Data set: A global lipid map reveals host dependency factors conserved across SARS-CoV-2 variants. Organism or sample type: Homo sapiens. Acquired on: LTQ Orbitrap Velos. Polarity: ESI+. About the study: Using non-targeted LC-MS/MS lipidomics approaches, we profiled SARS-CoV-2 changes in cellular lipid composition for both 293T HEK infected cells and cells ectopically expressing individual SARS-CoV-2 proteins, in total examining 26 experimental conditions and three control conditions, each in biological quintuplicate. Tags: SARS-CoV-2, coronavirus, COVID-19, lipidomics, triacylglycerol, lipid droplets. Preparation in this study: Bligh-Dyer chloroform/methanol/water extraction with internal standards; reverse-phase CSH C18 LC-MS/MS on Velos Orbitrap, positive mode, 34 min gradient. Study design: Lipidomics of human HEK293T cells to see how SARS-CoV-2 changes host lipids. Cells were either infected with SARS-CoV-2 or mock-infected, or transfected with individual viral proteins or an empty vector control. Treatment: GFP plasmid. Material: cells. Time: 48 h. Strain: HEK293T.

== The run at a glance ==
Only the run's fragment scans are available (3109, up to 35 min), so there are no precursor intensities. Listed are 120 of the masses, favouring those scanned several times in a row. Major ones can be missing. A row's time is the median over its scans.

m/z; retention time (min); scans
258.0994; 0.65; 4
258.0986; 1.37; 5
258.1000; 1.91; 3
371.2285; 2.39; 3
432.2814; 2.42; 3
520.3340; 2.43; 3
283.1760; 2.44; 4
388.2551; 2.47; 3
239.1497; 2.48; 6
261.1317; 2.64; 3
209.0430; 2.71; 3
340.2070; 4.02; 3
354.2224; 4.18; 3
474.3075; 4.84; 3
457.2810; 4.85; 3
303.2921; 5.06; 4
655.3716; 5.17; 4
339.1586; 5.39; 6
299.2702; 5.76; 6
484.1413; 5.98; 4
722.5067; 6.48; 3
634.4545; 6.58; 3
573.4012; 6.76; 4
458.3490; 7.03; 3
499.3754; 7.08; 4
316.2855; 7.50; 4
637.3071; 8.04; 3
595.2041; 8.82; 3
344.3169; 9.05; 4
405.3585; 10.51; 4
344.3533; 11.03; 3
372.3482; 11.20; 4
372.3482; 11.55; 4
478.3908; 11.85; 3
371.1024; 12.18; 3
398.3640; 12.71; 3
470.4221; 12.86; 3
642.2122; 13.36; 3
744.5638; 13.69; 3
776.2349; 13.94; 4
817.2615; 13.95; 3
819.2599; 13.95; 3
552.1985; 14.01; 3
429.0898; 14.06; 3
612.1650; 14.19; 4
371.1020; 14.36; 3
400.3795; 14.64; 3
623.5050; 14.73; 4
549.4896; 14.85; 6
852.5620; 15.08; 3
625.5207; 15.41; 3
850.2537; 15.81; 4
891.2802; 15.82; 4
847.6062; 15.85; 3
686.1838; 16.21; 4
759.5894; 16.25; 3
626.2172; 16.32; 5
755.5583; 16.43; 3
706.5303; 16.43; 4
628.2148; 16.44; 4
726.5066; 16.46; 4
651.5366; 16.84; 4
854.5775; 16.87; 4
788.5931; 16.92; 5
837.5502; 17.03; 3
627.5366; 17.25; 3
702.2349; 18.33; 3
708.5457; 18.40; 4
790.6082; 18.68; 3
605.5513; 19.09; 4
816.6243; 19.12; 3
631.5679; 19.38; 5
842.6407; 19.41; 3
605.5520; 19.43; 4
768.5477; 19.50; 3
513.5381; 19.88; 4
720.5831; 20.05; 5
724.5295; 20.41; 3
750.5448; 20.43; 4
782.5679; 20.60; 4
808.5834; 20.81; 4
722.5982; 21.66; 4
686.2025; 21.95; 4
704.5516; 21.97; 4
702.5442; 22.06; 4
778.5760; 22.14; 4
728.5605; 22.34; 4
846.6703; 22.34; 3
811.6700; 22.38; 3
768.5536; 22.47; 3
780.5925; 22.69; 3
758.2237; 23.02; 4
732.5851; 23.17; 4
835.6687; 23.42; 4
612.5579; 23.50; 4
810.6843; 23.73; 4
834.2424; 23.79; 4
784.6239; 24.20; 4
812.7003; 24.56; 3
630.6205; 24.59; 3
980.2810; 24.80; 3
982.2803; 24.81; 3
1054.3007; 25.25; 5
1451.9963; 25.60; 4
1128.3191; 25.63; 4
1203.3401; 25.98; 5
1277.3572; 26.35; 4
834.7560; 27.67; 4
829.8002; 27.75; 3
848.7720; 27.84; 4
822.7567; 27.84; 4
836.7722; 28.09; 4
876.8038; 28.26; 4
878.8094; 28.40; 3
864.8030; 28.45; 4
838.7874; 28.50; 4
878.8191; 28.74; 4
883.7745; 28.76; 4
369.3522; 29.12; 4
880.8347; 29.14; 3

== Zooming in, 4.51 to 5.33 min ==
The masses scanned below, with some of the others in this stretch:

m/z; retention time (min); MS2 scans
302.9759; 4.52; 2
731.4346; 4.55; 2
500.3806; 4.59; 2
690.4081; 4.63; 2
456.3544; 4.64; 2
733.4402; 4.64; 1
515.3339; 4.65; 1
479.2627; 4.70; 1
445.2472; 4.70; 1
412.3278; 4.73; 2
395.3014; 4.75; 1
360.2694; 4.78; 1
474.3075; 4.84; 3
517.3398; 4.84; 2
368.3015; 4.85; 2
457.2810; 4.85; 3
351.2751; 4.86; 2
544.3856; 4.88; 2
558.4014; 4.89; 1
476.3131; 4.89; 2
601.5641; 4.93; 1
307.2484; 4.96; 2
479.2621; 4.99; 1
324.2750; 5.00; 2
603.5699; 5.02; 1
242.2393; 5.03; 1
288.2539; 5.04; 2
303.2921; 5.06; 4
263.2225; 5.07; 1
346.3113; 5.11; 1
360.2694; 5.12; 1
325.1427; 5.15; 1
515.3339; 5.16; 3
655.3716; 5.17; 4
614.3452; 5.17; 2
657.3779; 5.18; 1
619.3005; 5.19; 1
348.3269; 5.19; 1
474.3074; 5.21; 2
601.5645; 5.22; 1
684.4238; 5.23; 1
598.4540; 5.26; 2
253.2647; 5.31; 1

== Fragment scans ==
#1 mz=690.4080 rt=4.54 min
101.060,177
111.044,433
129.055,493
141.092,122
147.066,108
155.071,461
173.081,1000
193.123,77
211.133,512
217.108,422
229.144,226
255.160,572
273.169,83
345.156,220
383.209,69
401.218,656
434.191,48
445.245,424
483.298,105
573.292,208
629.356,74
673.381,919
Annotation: C34H60NO13+; most likely C34H56O13 as [M+NH4]+. No structure assigned.
Annotated peaks:
  673.381 C34H57O13+ loss of NH3
  629.356 C32H53O12+ loss of C2H7NO
  573.292 C28H45O12+ loss of C6H15NO
  483.298 C26H43O8+
  445.245 C22H37O9+
  401.218 C20H33O8+
  345.156 C16H25O8+
  255.160 C14H23O4+
  229.144 C12H21O4+
  217.108 C10H17O5+
  211.133 C12H19O3+
  193.123 C12H17O2+
  173.081 C8H13O4+
  155.071 C8H11O3+
  147.066 C6H11O4+
  141.092 C8H13O2+
  129.055 C6H9O3+
  111.044 C6H7O2+
  101.060 C5H9O2+

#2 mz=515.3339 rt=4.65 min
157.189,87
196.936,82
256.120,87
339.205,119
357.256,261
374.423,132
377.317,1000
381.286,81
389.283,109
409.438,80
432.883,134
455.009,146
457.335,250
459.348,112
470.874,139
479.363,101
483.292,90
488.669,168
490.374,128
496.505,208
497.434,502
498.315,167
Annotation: Tentative composition C26H47N2O8+. This ion alone may not settle the call.

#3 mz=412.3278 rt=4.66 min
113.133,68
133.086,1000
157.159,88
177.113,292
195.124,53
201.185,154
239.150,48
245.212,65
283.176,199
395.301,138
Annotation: [M+NH4]+ of C20H42O7; best candidate, uncertain: CCCCCCCCOCCOCCOCCOCCOCCOCCO. Likely class: Organooxygen compounds.
Annotated peaks:
  395.301 C20H43O7+ loss of NH3
  283.176 C12H27O7+ loss of C8H19N
  239.150 C10H23O6+ loss of C10H23NO
  201.185 C12H25O2+
  195.124 C8H19O5+
  177.113 C8H17O4+
  157.159 C10H21O+
  133.086 C6H13O3+
  113.133 C8H17+
Chance of each structure for C20H42O7 [M+NH4]+:
  CCCCCCCCOCCOCCOCCOCCOCCOCCO: 0.54
  other: 0.46

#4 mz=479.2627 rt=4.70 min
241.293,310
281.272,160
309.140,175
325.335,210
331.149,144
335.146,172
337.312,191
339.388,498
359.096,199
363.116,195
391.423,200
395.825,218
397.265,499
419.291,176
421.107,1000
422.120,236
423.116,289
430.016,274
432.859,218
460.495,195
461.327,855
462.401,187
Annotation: Ion formula C24H40NaO8+; adduct and structure open. This ion alone may not settle the call. Much of the strong signal is not assigned to this ion.

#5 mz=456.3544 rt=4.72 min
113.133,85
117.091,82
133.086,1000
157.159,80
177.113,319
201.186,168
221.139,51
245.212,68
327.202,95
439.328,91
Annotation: C22H50NO8+; most likely C22H46O8 as [M+NH4]+. No structure assigned.
Annotated peaks:
  439.328 C22H47O8+ loss of NH3
  327.202 C14H31O8+ loss of C8H19N
  245.212 C14H29O3+
  221.139 C10H21O5+
  201.186 C12H25O2+
  177.113 C8H17O4+
  157.159 C10H21O+
  133.086 C6H13O3+
  117.091 C6H13O2+
  113.133 C8H17+

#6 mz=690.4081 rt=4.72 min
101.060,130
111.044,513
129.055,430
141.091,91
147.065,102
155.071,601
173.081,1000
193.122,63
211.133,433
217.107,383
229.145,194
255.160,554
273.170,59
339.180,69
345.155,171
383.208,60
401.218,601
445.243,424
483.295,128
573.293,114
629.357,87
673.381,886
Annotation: C34H60NO13+; most likely C34H56O13 as [M+NH4]+. No structure assigned. Likely class: Carboxylic acids and derivatives.
Annotated peaks:
  673.381 C34H57O13+ loss of NH3
  573.293 C28H45O12+ loss of C6H15NO
  483.295 C26H43O8+
  445.243 C22H37O9+
  401.218 C20H33O8+
  383.208 C20H31O7+
  345.155 C16H25O8+
  339.180 C18H27O6+
  273.170 C14H25O5+
  255.160 C14H23O4+
  229.145 C12H21O4+
  217.107 C10H17O5+
  211.133 C12H19O3+
  193.122 C12H17O2+
  173.081 C8H13O4+
  155.071 C8H11O3+
  147.065 C6H11O4+
  141.091 C8H13O2+
  129.055 C6H9O3+
  111.044 C6H7O2+
  101.060 C5H9O2+

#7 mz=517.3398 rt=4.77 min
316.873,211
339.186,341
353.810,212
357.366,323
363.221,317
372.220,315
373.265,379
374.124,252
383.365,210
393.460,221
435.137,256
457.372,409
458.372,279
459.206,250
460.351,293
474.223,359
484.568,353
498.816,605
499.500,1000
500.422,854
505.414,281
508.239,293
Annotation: Tentative composition C28H45N4O5+. This scan alone may not settle the call. Much of the strong signal is not assigned to this ion.

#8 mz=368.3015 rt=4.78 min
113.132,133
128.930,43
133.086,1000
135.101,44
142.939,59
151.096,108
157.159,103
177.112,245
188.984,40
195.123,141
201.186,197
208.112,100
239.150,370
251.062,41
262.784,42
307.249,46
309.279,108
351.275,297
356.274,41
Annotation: C18H42NO6+; most likely C18H38O6 as [M+NH4]+. No structure assigned. Likely class: Organooxygen compounds.
Annotated peaks:
  351.275 C18H39O6+ loss of NH3
  307.249 C16H35O5+ loss of C2H7NO
  239.150 C10H23O6+ loss of C8H19N
  201.186 C12H25O2+
  195.123 C8H19O5+ loss of C10H23NO
  177.112 C8H17O4+
  157.159 C10H21O+
  151.096 C6H15O4+
  135.101 C6H15O3+
  133.086 C6H13O3+
  113.132 C8H17+
Chance of each structure for C18H38O6 [M+NH4]+:
  3,6,9,12,15-Pentaoxatricosan-1-ol, CCCCCCCCOCCOCCOCCOCCOCCO: 0.44
  CC(C)CCCCCOCCOCCOCCOCCOCCO: 0.08
  CCCCC(C)CCOCCOCCOCCOCCOCCO: 0.08
  CCC(C)CCCCOCCOCCOCCOCCOCCO: 0.05
  other: 0.35

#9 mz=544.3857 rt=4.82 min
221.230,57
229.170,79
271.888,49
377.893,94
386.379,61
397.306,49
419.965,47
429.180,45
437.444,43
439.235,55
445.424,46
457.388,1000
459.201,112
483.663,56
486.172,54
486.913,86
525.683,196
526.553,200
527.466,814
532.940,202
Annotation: Tentative composition C29H54NO8+. This scan alone may not settle the call. Much of the strong signal is not assigned to this ion.

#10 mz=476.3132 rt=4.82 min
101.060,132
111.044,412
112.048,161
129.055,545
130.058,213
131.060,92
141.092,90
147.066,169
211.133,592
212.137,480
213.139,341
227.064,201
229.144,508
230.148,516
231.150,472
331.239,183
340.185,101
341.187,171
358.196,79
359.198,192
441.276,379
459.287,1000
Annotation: Tentative composition C24H44NO8+. What was isolated is the M+2 isotope of that ion.

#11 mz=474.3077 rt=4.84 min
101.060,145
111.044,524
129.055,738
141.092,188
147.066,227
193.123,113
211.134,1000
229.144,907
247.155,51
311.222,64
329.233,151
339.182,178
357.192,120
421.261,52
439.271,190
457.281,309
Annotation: Ion formula C24H44NO8+; adduct and structure open.
Annotated peaks:
  457.281 C24H41O8+ loss of NH3
  439.271 C24H39O7+ loss of H2O + NH3
  421.261 C24H37O6+ loss of 2 H2O + NH3
  357.192 C18H29O7+ loss of C6H15NO
  329.233 C18H33O5+ loss of C6H11NO3
  311.222 C18H31O4+ loss of C6H13NO4
  247.155 C12H23O5+
  229.144 C12H21O4+
  211.134 C12H19O3+
  193.123 C12H17O2+
  147.066 C6H11O4+
  141.092 C8H13O2+
  129.055 C6H9O3+
  111.044 C6H7O2+
  101.060 C5H9O2+

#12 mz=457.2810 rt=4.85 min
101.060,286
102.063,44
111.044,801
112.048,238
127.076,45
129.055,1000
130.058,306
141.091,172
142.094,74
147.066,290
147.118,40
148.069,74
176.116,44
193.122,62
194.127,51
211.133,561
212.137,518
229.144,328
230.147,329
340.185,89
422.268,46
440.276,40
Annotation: Tentative composition C24H41O8+.
Annotated peaks:
  229.144 C12H21O4+
  211.133 C12H19O3+
  193.122 C12H17O2+
  147.118 C11H15+
  147.066 C6H11O4+
  141.091 C8H13O2+
  129.055 C6H9O3+
  127.076 C7H11O2+
  111.044 C6H7O2+
  101.060 C5H9O2+

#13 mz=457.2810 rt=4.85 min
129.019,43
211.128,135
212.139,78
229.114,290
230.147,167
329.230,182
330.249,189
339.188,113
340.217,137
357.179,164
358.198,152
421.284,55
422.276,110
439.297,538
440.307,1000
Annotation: Tentative composition C24H41O8+. This scan alone may not settle the call. Much of the strong signal is not assigned to this ion.

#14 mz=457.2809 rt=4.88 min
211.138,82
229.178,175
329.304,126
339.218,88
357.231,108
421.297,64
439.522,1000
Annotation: Tentative composition C24H41O8+. This scan alone may not settle the call. Much of the strong signal is not assigned to this ion.

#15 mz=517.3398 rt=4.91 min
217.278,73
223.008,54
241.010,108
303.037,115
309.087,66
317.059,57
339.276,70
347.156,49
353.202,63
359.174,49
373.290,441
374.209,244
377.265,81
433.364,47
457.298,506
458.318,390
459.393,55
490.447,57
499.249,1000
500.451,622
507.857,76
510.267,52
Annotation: Tentative composition C28H45N4O5+. This scan alone may not settle the call. Much of the strong signal is not assigned to this ion.

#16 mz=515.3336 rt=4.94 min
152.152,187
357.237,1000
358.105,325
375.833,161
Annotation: Ion formula C26H47N2O8+; adduct and structure open. This ion alone may not settle the call.

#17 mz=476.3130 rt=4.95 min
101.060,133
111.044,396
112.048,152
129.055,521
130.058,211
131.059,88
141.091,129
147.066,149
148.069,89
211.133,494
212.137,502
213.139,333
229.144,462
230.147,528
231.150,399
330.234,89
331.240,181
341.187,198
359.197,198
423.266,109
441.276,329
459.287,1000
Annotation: Tentative composition C24H44NO8+. What was isolated is the M+2 isotope of that ion.

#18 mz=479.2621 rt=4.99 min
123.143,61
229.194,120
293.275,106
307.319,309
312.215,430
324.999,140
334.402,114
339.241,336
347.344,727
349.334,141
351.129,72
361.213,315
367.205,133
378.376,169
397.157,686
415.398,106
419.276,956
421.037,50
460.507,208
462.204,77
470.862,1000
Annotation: Ion formula C24H40NaO8+; adduct and structure open. This ion alone may not settle the call.

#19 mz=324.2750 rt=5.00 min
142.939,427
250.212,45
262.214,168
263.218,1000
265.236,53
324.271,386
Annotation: Tentative composition C16H38NO5+. This ion alone may not settle the call. Much of the strong signal is not assigned to this ion.

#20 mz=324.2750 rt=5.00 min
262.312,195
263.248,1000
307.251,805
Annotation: Tentative composition C16H38NO5+. This ion alone may not settle the call. Much of the strong signal is not assigned to this ion.

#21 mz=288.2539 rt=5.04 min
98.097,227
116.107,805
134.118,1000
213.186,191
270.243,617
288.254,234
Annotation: [M+H]+ of C16H33NO3; best candidate, uncertain: N,N-bis(2-hydroxypropyl)decanamide, CCCCCCCCCC(=O)N(CC(C)O)CC(C)O. Likely class: Fatty Acyls.
Annotated peaks:
  288.254 precursor
  270.243 C16H32NO2+ loss of H2O
  213.186 C13H25O2+ loss of C3H9NO
  134.118 C6H16NO2+ loss of C10H18O
  116.107 C6H14NO+ loss of C10H20O2
  98.097 C6H12N+ loss of C10H22O3
Chance of each structure for C16H33NO3 [M+H]+:
  N,N-bis(2-hydroxypropyl)decanamide, CCCCCCCCCC(=O)N(CC(C)O)CC(C)O: 0.55
  other: 0.45

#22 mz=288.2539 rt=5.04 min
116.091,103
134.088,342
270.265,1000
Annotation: Ion formula C16H34NO3+; adduct and structure open. Much of the strong signal is not assigned to this ion.

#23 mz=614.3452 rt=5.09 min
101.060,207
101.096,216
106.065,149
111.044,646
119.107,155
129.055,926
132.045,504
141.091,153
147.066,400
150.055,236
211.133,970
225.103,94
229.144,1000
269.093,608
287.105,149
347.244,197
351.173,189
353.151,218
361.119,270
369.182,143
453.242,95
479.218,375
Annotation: Low-mass fragments fit 147.066 C6H11O4+, 141.091 C8H13O2+, 129.055 C6H9O3+, 119.107 C6H15O2+, 111.044 C6H7O2+, 106.065 C7H8N+, 101.096 C6H13O+, 101.060 C5H9O2+.

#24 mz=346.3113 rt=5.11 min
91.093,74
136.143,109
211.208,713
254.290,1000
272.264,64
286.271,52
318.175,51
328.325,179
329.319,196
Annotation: Tentative composition C23H40NO+. This scan alone may not settle the call. Much of the strong signal is not assigned to this ion.

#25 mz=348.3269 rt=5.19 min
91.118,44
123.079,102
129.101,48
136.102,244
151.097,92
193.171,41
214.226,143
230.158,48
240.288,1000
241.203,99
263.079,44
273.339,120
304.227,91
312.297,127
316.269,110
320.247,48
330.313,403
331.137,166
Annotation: Tentative composition C23H42NO+. This scan alone may not settle the call. Much of the strong signal is not assigned to this ion.

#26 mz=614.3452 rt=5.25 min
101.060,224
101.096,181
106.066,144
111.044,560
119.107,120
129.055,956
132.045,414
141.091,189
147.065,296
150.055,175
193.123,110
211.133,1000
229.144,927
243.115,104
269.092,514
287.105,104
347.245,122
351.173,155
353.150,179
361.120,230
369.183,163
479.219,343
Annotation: Low-mass fragments fit 129.055 C6H9O3+, 119.107 C6H15O2+, 111.044 C6H7O2+, 106.066 C7H8N+, 101.096 C6H13O+, 101.060 C5H9O2+.

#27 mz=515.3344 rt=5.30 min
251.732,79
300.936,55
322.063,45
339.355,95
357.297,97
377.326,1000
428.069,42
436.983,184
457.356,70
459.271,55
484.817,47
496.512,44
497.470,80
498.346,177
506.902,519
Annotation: Tentative composition C26H47N2O8+. This ion alone may not settle the call.

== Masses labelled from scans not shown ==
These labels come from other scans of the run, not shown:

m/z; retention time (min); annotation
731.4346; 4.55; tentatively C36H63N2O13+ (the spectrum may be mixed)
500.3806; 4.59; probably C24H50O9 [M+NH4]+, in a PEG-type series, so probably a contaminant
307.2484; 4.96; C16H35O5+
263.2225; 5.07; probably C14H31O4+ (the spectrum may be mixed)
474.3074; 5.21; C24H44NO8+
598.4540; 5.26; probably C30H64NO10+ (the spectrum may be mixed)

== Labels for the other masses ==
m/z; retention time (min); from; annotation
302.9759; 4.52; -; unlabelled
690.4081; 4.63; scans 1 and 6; probably C34H56O13 [M+NH4]+
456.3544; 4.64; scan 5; probably C22H46O8 [M+NH4]+, in a PEG-type series, so probably a contaminant
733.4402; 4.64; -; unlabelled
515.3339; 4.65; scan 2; tentatively C26H47N2O8+
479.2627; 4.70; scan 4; probably C24H40NaO8+ (the spectrum may be mixed)
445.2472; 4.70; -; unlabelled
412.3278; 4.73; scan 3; tentatively CCCCCCCCOCCOCCOCCOCCOCCOCCO, C20H42O7 [M+NH4]+, usually a lab contaminant
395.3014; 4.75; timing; probably [M+H]+ of the molecule that gives 412.3278 (tentatively CCCCCCCCOCCOCCOCCOCCOCCOCCO), usually a lab contaminant
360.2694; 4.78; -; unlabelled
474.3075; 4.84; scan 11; C24H44NO8+
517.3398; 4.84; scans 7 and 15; tentatively C28H45N4O5+ (the spectrum may be mixed)
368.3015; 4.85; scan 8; probably C18H38O6 [M+NH4]+, in a PEG-type series, so probably a contaminant
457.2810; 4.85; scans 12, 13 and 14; tentatively C24H41O8+
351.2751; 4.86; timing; probably [M+H]+ of the molecule that gives 368.3015 (C18H38O6), in a PEG-type series, so probably a contaminant
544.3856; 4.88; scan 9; tentatively C29H54NO8+ (the spectrum may be mixed)
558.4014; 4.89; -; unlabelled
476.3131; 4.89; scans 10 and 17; perhaps an isotope peak of C24H44NO8+
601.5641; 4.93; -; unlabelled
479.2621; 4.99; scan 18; probably C24H40NaO8+
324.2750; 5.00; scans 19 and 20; tentatively C16H38NO5+ (the spectrum may be mixed), in a PEG-type series, so probably a contaminant
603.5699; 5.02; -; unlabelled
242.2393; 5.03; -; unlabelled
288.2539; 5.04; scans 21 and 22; tentatively N,N-bis(2-hydroxypropyl)decanamide, C16H33NO3 [M+H]+, usually a lab contaminant
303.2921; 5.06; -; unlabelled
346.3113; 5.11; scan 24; tentatively C23H40NO+ (the spectrum may be mixed)
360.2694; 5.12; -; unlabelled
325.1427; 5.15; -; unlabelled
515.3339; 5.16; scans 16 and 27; probably C26H47N2O8+
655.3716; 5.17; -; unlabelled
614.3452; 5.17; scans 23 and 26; unlabelled
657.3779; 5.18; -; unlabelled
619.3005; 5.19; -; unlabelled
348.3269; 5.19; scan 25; tentatively C23H42NO+ (the spectrum may be mixed)
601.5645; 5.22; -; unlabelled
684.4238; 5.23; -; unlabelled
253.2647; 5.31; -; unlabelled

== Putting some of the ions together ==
- At 4.73 min, 2 masses probably come from one molecule, tentatively CCCCCCCCOCCOCCOCCOCCOCCOCCO (C20H42O7), usually a lab contaminant: 412.3278 [M+NH4]+ and 395.3014 [M+H]+.
- At 4.85 min, 2 masses probably come from one molecule, C18H38O6, in a PEG-type series, so probably a contaminant: 368.3015 [M+NH4]+ and 351.2751 [M+H]+.